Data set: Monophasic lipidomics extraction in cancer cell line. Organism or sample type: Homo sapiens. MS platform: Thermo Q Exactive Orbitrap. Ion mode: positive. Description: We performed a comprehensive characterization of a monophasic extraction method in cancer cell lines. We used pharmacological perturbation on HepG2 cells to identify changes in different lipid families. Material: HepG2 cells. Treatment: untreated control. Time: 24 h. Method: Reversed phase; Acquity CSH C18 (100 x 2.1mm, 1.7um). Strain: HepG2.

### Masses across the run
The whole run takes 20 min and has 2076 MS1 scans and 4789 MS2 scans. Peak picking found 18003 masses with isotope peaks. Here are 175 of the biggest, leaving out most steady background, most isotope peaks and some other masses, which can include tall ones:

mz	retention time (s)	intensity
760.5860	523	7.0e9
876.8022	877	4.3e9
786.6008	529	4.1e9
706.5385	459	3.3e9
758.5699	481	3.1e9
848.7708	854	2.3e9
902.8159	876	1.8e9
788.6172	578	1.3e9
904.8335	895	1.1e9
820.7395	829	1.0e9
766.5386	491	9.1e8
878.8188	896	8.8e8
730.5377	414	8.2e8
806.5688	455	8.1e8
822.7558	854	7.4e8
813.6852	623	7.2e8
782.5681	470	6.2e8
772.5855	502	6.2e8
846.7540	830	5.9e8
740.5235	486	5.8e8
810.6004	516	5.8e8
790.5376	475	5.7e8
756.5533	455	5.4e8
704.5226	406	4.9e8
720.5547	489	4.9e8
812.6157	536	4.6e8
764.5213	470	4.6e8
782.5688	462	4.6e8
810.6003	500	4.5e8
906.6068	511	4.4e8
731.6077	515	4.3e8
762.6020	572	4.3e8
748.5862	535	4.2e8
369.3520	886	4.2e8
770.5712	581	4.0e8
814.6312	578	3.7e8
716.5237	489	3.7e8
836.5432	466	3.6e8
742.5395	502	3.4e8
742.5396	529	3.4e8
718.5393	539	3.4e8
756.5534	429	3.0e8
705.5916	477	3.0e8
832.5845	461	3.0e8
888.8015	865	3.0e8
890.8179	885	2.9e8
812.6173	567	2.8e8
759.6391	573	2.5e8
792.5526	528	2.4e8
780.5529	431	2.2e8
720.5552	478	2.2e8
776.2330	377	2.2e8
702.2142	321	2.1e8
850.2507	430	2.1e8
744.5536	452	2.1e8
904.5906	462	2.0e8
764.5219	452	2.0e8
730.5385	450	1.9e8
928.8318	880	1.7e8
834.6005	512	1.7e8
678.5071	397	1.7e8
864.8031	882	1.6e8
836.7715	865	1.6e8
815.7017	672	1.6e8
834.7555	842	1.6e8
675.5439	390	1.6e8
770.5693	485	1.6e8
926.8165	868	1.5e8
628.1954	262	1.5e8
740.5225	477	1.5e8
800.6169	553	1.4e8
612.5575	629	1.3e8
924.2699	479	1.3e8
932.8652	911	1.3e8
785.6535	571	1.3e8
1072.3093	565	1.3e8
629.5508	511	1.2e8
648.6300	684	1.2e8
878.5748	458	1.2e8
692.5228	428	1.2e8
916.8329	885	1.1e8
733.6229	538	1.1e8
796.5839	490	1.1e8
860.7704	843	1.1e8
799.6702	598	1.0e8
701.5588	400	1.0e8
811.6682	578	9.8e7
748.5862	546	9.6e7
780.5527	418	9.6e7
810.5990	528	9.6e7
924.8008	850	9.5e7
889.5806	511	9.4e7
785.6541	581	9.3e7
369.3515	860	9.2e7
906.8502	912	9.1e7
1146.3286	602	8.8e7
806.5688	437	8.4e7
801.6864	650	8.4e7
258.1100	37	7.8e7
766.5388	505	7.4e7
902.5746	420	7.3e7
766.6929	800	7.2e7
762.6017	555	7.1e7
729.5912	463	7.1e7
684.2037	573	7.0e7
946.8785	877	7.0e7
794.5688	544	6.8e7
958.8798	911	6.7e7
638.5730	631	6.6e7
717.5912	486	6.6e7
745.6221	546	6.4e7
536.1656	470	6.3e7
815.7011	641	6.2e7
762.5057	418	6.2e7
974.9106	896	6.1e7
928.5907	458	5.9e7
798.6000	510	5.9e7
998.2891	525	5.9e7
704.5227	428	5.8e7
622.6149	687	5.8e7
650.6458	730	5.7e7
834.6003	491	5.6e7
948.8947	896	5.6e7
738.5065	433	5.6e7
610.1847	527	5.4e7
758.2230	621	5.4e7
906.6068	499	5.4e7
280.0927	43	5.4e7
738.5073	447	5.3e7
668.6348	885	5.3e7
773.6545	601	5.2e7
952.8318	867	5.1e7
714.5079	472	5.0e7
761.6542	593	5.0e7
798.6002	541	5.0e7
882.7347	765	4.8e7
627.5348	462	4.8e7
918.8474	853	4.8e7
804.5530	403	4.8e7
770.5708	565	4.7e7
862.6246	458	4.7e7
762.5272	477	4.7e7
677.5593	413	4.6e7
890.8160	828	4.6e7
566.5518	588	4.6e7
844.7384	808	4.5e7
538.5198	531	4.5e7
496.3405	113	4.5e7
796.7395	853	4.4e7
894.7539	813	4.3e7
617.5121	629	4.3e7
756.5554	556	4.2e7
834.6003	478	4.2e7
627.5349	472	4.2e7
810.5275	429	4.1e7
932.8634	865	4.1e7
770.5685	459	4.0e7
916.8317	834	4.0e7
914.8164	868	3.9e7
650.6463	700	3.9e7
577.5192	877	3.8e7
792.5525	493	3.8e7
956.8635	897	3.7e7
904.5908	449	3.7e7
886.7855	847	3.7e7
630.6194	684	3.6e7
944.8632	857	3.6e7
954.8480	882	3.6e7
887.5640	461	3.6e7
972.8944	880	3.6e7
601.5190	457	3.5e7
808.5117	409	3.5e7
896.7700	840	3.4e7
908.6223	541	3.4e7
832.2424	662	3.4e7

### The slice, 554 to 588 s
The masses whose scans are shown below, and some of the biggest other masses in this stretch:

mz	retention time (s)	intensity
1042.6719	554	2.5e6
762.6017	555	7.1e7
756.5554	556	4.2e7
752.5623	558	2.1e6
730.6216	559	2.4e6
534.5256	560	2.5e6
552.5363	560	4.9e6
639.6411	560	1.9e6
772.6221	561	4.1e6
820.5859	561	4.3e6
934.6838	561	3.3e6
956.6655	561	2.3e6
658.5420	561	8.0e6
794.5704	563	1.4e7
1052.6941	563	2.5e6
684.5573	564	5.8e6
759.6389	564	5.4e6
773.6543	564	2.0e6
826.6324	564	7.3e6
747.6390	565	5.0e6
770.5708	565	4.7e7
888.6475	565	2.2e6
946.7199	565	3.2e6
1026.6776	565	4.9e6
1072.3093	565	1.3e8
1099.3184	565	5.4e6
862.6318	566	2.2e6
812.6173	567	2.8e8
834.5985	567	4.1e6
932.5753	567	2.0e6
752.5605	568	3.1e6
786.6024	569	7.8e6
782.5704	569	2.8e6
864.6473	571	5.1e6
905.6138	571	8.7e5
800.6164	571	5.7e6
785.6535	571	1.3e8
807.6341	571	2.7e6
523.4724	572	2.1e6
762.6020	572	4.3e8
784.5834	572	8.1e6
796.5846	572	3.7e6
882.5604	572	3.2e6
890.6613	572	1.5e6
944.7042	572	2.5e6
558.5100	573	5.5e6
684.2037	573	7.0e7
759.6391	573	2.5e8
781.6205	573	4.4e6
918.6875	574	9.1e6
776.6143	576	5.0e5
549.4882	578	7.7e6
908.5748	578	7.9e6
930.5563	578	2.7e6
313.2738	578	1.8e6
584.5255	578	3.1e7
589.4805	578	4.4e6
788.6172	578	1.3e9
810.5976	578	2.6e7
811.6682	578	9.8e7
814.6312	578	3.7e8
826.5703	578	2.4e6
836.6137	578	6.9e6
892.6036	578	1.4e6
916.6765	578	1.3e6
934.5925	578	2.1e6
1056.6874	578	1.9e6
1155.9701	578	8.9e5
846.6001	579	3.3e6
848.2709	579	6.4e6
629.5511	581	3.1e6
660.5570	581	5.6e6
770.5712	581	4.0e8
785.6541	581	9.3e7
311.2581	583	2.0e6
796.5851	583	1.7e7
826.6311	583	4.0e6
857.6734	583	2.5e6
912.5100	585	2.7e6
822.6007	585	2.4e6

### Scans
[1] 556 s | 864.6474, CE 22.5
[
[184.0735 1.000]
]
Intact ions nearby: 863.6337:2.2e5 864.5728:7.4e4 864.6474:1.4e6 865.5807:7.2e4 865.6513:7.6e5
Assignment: Level 3: PC 42:5 | C50H90NO8P | [M+H]+.
Assigned peaks:
- 184.0735: C5H15NO4P+

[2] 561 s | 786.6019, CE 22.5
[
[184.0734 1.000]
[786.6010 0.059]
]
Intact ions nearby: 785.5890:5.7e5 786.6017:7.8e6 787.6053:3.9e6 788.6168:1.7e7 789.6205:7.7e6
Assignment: Ion formula C44H85NO8P+; adduct and structure open. Class: Glycerophospholipids.
Assigned peaks:
- 786.6010: C44H85NO8P+ precursor
- 184.0734: C5H15NO4P+

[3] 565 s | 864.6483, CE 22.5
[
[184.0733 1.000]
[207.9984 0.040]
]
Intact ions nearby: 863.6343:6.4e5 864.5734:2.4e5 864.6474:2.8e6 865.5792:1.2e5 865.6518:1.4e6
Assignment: Level 3: PC 42:5 | C50H90NO8P | [M+H]+.
Assigned peaks:
- 184.0733: C5H15NO4P+

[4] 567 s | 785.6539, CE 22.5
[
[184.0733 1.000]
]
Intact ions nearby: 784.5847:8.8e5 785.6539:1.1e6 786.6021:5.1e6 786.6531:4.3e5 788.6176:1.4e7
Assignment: Likely formula C45H89N2O6P ([M+H]+, ion C45H90N2O6P+). Class: Sphingolipids.
Assigned peaks:
- 184.0733: C5H15NO4P+

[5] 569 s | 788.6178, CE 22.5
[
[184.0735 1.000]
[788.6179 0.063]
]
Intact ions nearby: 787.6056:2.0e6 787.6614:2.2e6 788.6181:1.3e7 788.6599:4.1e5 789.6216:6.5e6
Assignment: Likely formula C44H86NO8P ([M+H]+, ion C44H87NO8P+). Class: Glycerophospholipids.
Assigned peaks:
- 788.6179: C44H87NO8P+ precursor
- 184.0735: C5H15NO4P+

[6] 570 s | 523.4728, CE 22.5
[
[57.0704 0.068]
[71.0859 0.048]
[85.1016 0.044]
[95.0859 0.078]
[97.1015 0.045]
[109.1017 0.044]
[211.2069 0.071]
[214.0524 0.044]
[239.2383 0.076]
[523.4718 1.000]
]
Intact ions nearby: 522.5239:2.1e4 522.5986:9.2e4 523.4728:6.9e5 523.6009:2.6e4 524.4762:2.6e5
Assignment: Best ion formula, uncertain: C33H63O4+.
Assigned peaks:
- 523.4718: C33H63O4+ precursor
- 239.2383: C16H31O+
- 211.2069: C14H27O+
- 109.1017: C8H13+
- 97.1015: C7H13+
- 95.0859: C7H11+
- 85.1016: C6H13+
- 71.0859: C5H11+
- 57.0704: C4H9+

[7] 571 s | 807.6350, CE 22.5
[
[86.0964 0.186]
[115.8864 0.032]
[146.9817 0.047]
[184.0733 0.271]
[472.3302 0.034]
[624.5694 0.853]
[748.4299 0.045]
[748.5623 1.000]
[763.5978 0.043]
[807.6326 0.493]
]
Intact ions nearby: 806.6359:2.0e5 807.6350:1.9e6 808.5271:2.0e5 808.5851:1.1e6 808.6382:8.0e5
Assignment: Comes out with scan 4, and the two masses fit one molecule, C45H89N2O6P, as [M+H]+ there and [M+Na]+ here. Lipid SM 40:2;O2 (C45H89N2O6P, [M+Na]+); chains and positions are not fixed.
Assigned peaks:
- 807.6326: C45H89N2NaO6P+ precursor
- 763.5978: C44H85NaO6P+ (loss of CH4N2)
- 748.5623: C42H80NNaO6P+ (loss of C3H9N)
- 146.9817: C2H5NaO4P+
- 86.0964: C5H12N+

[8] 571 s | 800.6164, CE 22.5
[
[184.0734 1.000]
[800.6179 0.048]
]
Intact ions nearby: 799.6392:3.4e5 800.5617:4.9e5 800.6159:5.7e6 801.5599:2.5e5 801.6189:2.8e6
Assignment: Likely formula C45H86NO8P ([M+H]+, ion C45H87NO8P+). Class: Glycerophospholipids.
Assigned peaks:
- 800.6179: C45H87NO8P+ precursor
- 184.0734: C5H15NO4P+

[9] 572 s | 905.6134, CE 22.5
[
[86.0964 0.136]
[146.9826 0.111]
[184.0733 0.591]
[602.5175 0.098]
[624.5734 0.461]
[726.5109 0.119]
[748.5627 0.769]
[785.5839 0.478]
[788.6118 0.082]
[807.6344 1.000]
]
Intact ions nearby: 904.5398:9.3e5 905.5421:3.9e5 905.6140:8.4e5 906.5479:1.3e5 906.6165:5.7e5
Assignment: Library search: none. No confident formula. Mass differences fit H3PO4 to 807.6344. Fragments with one fitting formula: 86.0964 C5H12N+.

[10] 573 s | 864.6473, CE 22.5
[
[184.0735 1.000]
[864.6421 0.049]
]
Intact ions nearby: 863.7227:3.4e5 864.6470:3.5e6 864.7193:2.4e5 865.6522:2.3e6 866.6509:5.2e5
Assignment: Likely formula C50H90NO8P ([M+H]+, ion C50H91NO8P+). Class: Glycerophospholipids.
Assigned peaks:
- 864.6421: C50H91NO8P+ precursor
- 184.0735: C5H15NO4P+

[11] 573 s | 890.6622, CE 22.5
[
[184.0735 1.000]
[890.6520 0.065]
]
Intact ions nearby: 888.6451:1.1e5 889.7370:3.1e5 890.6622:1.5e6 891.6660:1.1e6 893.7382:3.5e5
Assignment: PC 44:6, C52H92NO8P, [M+H]+; phosphatidylcholine by its class-specific fragments.
Assigned peaks:
- 184.0735: C5H15NO4P+

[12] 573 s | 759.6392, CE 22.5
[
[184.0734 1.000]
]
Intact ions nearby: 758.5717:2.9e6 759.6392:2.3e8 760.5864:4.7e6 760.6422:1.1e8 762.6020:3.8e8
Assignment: Lipid SM 38:1;O2 (C43H87N2O6P, [M+H]+); chains and positions are not fixed.
Assigned peaks:
- 184.0734: C5H15NO4P+

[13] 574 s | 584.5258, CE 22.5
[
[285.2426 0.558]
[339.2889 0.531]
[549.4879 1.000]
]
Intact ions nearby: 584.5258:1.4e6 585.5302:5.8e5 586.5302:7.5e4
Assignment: DG 14:0_18:1, C35H66O5, [M+NH4]+; diacylglycerol by its class-specific fragments. Chain lengths come from the fragments; sn-positions and double-bond positions are open.
Assigned peaks:
- 549.4879: C35H65O4+ (loss of H2O + NH3)
- 339.2889: C21H39O3+
- 285.2426: C17H33O3+

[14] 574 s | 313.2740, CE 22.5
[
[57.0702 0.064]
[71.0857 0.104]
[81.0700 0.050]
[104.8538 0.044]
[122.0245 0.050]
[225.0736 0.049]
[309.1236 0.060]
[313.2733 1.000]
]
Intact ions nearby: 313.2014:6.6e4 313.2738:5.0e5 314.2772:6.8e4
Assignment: Best ion formula, uncertain: C19H37O3+. Possibly formed in the source.
Assigned peaks:
- 313.2733: C19H37O3+ precursor
- 81.0700: C6H9+
- 71.0857: C5H11+
- 57.0702: C4H9+

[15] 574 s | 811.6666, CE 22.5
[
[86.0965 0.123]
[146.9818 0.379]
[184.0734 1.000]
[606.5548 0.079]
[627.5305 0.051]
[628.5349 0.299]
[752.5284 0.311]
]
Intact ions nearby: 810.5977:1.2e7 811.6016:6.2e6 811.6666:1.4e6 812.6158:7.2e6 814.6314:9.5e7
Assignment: Lipid SM 42:3;O2 (C47H91N2O6P, [M+H]+); chains and positions are not fixed.
Assigned peaks:
- 606.5548: C35H77NO4P+
- 184.0734: C5H15NO4P+
- 86.0965: C5H12N+

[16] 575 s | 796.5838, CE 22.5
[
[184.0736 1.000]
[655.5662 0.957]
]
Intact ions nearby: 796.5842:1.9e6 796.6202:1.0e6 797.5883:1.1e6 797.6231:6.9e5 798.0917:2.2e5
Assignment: Ion formula C45H83NO8P+; adduct and structure open. Class: Glycerophospholipids.
Assigned peaks:
- 655.5662: C43H75O4+ (loss of C2H8NO4P)
- 184.0736: C5H15NO4P+

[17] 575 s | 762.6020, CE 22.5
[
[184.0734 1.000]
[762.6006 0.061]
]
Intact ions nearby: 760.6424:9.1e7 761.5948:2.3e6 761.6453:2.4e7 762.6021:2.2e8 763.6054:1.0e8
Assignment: Likely formula C42H84NO8P ([M+H]+, ion C42H85NO8P+). Class: Glycerophospholipids.
Assigned peaks:
- 762.6006: C42H85NO8P+ precursor
- 184.0734: C5H15NO4P+

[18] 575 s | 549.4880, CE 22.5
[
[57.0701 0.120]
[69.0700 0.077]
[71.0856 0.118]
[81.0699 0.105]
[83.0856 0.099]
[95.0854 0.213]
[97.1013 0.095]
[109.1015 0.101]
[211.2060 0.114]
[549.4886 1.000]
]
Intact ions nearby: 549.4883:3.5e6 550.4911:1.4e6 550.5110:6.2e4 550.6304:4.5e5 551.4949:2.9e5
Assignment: Appears at about the same time as scan 13, and together they fit one molecule, C35H66O5, as [M+NH4]+ there and [M+H-H2O]+ here. The ion is then C35H65O4+.
Assigned peaks:
- 549.4886: C35H65O4+ precursor
- 211.2060: C14H27O+
- 109.1015: C8H13+
- 97.1013: C7H13+
- 95.0854: C7H11+
- 83.0856: C6H11+
- 81.0699: C6H9+
- 71.0856: C5H11+
- 69.0700: C5H9+
- 57.0701: C4H9+

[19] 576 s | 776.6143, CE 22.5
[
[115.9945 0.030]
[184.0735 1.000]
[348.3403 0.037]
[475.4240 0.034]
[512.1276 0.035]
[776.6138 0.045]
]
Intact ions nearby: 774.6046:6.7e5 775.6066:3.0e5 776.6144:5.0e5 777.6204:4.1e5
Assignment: PC 35:0, C43H86NO8P, [M+H]+; phosphatidylcholine by its class-specific fragments. Only the total of carbons and double bonds is known.
Assigned peaks:
- 776.6138: C43H87NO8P+ precursor
- 184.0735: C5H15NO4P+

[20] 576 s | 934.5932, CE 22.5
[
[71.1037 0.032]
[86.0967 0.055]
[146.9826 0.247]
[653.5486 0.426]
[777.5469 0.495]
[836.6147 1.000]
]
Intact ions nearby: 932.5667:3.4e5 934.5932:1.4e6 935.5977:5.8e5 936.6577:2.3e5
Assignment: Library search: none. No confident formula. Mass differences fit H3PO4 to 836.6147. Fragments with one fitting formula: 86.0967 C5H12N+.

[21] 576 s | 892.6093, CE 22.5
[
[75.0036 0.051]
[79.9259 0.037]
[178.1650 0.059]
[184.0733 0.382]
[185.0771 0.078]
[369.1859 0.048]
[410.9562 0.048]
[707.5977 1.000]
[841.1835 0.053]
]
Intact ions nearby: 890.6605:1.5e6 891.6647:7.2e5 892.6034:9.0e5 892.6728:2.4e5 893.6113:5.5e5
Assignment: PS 44:6, C50H86NO10P, [M+H]+; phosphatidylserine by its class-specific fragments.
Assigned peaks:
- 369.1859: C26H25O2+

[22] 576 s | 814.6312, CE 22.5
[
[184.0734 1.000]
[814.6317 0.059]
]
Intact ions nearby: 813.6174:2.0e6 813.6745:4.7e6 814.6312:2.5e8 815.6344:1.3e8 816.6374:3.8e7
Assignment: Likely formula C46H88NO8P ([M+H]+, ion C46H89NO8P+). Class: Glycerophospholipids.
Assigned peaks:
- 814.6317: C46H89NO8P+ precursor
- 184.0734: C5H15NO4P+

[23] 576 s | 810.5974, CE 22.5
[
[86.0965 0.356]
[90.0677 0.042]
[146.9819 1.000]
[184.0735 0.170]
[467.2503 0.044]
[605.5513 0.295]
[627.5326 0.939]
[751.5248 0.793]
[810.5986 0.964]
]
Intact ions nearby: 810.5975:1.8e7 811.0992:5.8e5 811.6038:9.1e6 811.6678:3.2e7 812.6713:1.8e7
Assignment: Comes out with scan 5, and the two masses fit one molecule, C44H86NO8P, as [M+H]+ there and [M+Na]+ here. Lipid PC 36:1 (C44H86NO8P, [M+Na]+); chains and positions are not fixed. This ion alone may not settle the call.
Assigned peaks:
- 810.5986: C44H86NNaO8P+ precursor
- 751.5248: C41H77NaO8P+ (loss of C3H9N)
- 146.9819: C2H5NaO4P+
- 86.0965: C5H12N+

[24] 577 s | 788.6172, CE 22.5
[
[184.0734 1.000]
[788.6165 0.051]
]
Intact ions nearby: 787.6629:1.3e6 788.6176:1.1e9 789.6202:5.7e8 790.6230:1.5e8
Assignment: Appears at about the same time as scan 23, and the two masses fit one molecule, C44H86NO8P, as [M+Na]+ there and [M+H]+ here. Lipid PC 36:1 (C44H86NO8P, [M+H]+); chains and positions are not fixed.
Assigned peaks:
- 788.6165: C44H87NO8P+ precursor
- 184.0734: C5H15NO4P+

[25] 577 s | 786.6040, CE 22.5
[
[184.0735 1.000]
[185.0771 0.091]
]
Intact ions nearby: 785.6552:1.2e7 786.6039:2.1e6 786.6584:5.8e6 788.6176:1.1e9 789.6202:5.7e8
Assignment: Ion formula C44H85NO8P+; adduct and structure open. Class: Glycerophospholipids.
Assigned peaks:
- 184.0735: C5H15NO4P+

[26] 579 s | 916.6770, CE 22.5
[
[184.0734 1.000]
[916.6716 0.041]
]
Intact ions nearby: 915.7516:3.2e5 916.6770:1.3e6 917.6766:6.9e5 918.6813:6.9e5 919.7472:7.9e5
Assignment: Fragments are those of a phosphatidylcholine. Mass fits PC 46:7, C54H94NO8P, as [M+H]+.
Assigned peaks:
- 916.6716: C54H95NO8P+ precursor
- 184.0734: C5H15NO4P+

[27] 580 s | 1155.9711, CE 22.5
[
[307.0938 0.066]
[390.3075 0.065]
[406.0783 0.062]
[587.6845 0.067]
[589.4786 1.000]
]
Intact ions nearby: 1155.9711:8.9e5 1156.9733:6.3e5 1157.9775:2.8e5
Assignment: Appears at about the same time as scan 13, and the two masses fit one molecule, C35H66O5, as [M+NH4]+ there and [2M+Na]+ here. The ion is then C70H132NaO10+.

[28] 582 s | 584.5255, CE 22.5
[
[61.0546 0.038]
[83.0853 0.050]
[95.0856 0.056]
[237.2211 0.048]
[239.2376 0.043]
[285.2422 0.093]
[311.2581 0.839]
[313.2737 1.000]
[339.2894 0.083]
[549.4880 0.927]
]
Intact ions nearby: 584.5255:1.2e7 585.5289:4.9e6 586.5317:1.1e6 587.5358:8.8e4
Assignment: Lipid: DG 16:0_16:1 (C35H66O5, [M+NH4]+).
Assigned peaks:
- 549.4880: C35H65O4+ (loss of H2O + NH3)
- 339.2894: C21H39O3+
- 313.2737: C19H37O3+
- 311.2581: C19H35O3+
- 285.2422: C17H33O3+
- 239.2376: C16H31O+
- 237.2211: C16H29O+
- 95.0856: C7H11+
- 83.0853: C6H11+

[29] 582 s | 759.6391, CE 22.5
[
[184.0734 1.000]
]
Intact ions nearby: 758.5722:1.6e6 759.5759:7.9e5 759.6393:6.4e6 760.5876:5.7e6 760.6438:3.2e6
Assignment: Lipid SM 38:1;O2 (C43H87N2O6P, [M+H]+); chains and positions are not fixed.
Assigned peaks:
- 184.0734: C5H15NO4P+

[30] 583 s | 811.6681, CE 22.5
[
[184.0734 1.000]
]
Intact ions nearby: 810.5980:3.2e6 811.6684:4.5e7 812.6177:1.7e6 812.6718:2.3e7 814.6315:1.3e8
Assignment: Likely formula C47H91N2O6P ([M+H]+, ion C47H92N2O6P+). Class: Sphingolipids.
Assigned peaks:
- 184.0734: C5H15NO4P+

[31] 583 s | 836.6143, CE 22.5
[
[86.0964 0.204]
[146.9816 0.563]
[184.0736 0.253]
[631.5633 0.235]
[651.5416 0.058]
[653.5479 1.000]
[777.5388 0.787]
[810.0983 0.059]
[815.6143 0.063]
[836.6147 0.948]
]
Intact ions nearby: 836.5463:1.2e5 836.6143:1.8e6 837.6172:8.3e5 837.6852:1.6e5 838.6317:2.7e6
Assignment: Appears at about the same time as scan 22, and together they fit one molecule, C46H88NO8P, as [M+H]+ there and [M+Na]+ here. Likely the lipid PC 38:2 (C46H88NO8P, [M+Na]+). This ion alone may not settle the call.
Assigned peaks:
- 836.6147: C46H88NNaO8P+ precursor
- 777.5388: C43H79NaO8P+ (loss of C3H9N)
- 146.9816: C2H5NaO4P+
- 86.0964: C5H12N+

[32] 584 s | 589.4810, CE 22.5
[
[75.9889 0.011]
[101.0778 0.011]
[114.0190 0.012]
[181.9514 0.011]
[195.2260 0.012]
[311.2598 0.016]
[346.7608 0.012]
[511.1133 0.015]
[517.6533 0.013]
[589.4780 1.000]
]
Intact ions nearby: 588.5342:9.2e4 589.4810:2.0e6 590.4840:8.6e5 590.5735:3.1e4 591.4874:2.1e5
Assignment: Comes out with scan 13, and together they fit one molecule, C35H66O5, as [M+NH4]+ there and [M+Na]+ here. So this ion is probably C35H66NaO5+.

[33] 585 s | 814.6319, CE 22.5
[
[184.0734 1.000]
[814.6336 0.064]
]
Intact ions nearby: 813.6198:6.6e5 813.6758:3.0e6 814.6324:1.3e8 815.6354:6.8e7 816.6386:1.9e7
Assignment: Comes out with scan 31, and together they fit one molecule, C46H88NO8P, as [M+Na]+ there and [M+H]+ here. So this ion is probably C46H89NO8P+.
Assigned peaks:
- 814.6336: C46H89NO8P+ precursor
- 184.0734: C5H15NO4P+

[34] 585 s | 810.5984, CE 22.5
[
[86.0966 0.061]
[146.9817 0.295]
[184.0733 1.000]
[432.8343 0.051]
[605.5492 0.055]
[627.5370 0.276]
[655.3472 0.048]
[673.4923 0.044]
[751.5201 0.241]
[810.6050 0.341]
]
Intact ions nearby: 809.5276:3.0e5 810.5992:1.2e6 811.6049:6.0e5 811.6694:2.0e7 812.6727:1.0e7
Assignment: This mass peaks at the same time as that of scan 5, and together they fit one molecule, C44H86NO8P, as [M+H]+ there and [M+Na]+ here. The ion is then C44H86NNaO8P+.
Assigned peaks:
- 810.6050: C44H86NNaO8P+ precursor
- 673.4923: C41H70O5P+
- 627.5370: C41H71O4+
- 146.9817: C2H5NaO4P+
- 86.0966: C5H12N+

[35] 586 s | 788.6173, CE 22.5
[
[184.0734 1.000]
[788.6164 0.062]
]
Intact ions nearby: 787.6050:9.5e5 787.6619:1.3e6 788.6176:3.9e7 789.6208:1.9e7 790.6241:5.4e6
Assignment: Elutes with scan 23, and together they fit one molecule, C44H86NO8P, as [M+Na]+ there and [M+H]+ here. Lipid PC 36:1 (C44H86NO8P, [M+H]+); chains and positions are not fixed.
Assigned peaks:
- 788.6164: C44H87NO8P+ precursor
- 184.0734: C5H15NO4P+

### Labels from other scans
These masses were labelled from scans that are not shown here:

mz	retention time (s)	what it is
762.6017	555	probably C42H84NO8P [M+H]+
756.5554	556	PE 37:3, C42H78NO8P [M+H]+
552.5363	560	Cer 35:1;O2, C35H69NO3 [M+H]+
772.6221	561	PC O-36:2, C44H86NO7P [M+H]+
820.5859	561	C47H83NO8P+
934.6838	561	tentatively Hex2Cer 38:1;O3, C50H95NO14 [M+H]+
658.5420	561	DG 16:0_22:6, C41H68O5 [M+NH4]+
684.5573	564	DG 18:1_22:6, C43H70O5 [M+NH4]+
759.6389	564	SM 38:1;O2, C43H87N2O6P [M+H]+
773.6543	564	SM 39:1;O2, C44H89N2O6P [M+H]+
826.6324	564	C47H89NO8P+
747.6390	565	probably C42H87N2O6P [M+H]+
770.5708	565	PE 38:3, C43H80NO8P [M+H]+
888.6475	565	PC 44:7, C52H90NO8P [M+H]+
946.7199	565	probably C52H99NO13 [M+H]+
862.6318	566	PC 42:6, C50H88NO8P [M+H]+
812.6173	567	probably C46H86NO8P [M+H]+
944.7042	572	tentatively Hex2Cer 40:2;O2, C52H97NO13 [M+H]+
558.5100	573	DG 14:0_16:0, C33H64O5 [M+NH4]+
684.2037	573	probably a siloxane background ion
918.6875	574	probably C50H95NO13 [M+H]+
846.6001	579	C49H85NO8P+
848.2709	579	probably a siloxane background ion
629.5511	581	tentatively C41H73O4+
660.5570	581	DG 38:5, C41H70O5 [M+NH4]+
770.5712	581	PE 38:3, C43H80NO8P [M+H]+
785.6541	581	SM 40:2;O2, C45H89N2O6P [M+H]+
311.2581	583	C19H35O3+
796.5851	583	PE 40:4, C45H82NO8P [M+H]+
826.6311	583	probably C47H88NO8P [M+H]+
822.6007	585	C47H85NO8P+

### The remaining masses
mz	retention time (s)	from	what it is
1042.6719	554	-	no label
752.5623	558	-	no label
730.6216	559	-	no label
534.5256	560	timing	probably [M+H-H2O]+ of the molecule that gives 552.5363 (Cer 35:1;O2)
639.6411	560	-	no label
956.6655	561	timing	probably [M+Na]+ of the molecule that gives 934.6838 (tentatively Hex2Cer 38:1;O3)
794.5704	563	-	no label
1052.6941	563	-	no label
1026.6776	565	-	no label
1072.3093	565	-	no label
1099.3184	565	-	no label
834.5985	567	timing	probably [M+Na]+ of the molecule that gives 812.6173 (C46H86NO8P)
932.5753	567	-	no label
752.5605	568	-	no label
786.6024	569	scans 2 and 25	C44H85NO8P+
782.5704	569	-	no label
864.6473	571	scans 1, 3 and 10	PC 42:5, C50H90NO8P [M+H]+
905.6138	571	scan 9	no label
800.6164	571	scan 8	probably C45H86NO8P [M+H]+
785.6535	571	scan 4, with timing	probably [M+H]+ of the molecule that gives 807.6341 (SM 40:2;O2)
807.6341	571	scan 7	SM 40:2;O2, C45H89N2O6P [M+Na]+
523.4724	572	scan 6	tentatively C33H63O4+
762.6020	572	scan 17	probably C42H84NO8P [M+H]+
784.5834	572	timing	probably [M+Na]+ of the molecule that gives 762.6020 (C42H84NO8P)
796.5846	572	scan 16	C45H83NO8P+
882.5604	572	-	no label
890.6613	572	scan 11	PC 44:6, C52H92NO8P [M+H]+
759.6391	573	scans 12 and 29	SM 38:1;O2, C43H87N2O6P [M+H]+
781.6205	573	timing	probably [M+Na]+ of the molecule that gives 759.6391 (SM 38:1;O2)
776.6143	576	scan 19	PC 35:0, C43H86NO8P [M+H]+
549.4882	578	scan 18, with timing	probably [M+H-H2O]+ of the molecule that gives 584.5255 (DG 14:0_18:1)
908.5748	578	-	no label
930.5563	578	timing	probably [M+K]+ of the molecule that gives 892.6036 (PS 44:6)
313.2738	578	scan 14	tentatively C19H37O3+
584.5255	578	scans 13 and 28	DG 14:0_18:1, C35H66O5 [M+NH4]+
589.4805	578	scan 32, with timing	probably [M+Na]+ of the molecule that gives 584.5255 (DG 14:0_18:1)
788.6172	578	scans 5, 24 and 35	PC 36:1, C44H86NO8P [M+H]+
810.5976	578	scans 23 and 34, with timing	probably [M+Na]+ of the molecule that gives 788.6172 (PC 36:1)
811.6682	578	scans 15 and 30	SM 42:3;O2, C47H91N2O6P [M+H]+
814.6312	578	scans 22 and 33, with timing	probably [M+H]+ of the molecule that gives 836.6137 (likely PC 38:2)
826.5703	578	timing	probably [M+K]+ of the molecule that gives 788.6172 (PC 36:1)
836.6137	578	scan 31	likely PC 38:2, C46H88NO8P [M+Na]+
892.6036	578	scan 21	PS 44:6, C50H86NO10P [M+H]+
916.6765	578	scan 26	PC 46:7, C54H94NO8P [M+H]+
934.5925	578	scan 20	no label
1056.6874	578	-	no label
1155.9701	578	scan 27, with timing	probably [2M+Na]+ of the molecule that gives 584.5255 (DG 14:0_18:1)
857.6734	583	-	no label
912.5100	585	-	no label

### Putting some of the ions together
- At 560 s, 2 masses probably come from one molecule, Cer 35:1;O2 (C35H69NO3): 552.5363 [M+H]+ and 534.5256 [M+H-H2O]+.
- At 561 s, 2 masses probably come from one molecule, tentatively Hex2Cer 38:1;O3 (C50H95NO14): 934.6838 [M+H]+ and 956.6655 [M+Na]+.
- At 567 s, 2 masses probably come from one molecule, C46H86NO8P: 812.6173 [M+H]+ and 834.5985 [M+Na]+.
- At 571 s, 2 masses probably come from one molecule, SM 40:2;O2 (C45H89N2O6P): 807.6341 [M+Na]+ and 785.6535 [M+H]+.
- At 572 s, 2 masses probably come from one molecule, C42H84NO8P: 762.6020 [M+H]+ and 784.5834 [M+Na]+.
- At 573 s, 2 masses probably come from one molecule, SM 38:1;O2 (C43H87N2O6P): 759.6391 [M+H]+ and 781.6205 [M+Na]+.
- At 578 s, 3 masses probably come from one molecule, PC 36:1 (C44H86NO8P): 788.6172 [M+H]+, 810.5976 [M+Na]+ and 826.5703 [M+K]+.
- At 578 s, 4 masses probably come from one molecule, DG 14:0_18:1 (C35H66O5): 584.5255 [M+NH4]+, 589.4805 [M+Na]+, 549.4882 [M+H-H2O]+ and 1155.9701 [2M+Na]+.
- At 578 s, 2 masses probably come from one molecule, likely PC 38:2 (C46H88NO8P): 836.6137 [M+Na]+ and 814.6312 [M+H]+.
- At 578 s, 2 masses probably come from one molecule, PS 44:6 (C50H86NO10P): 892.6036 [M+H]+ and 930.5563 [M+K]+.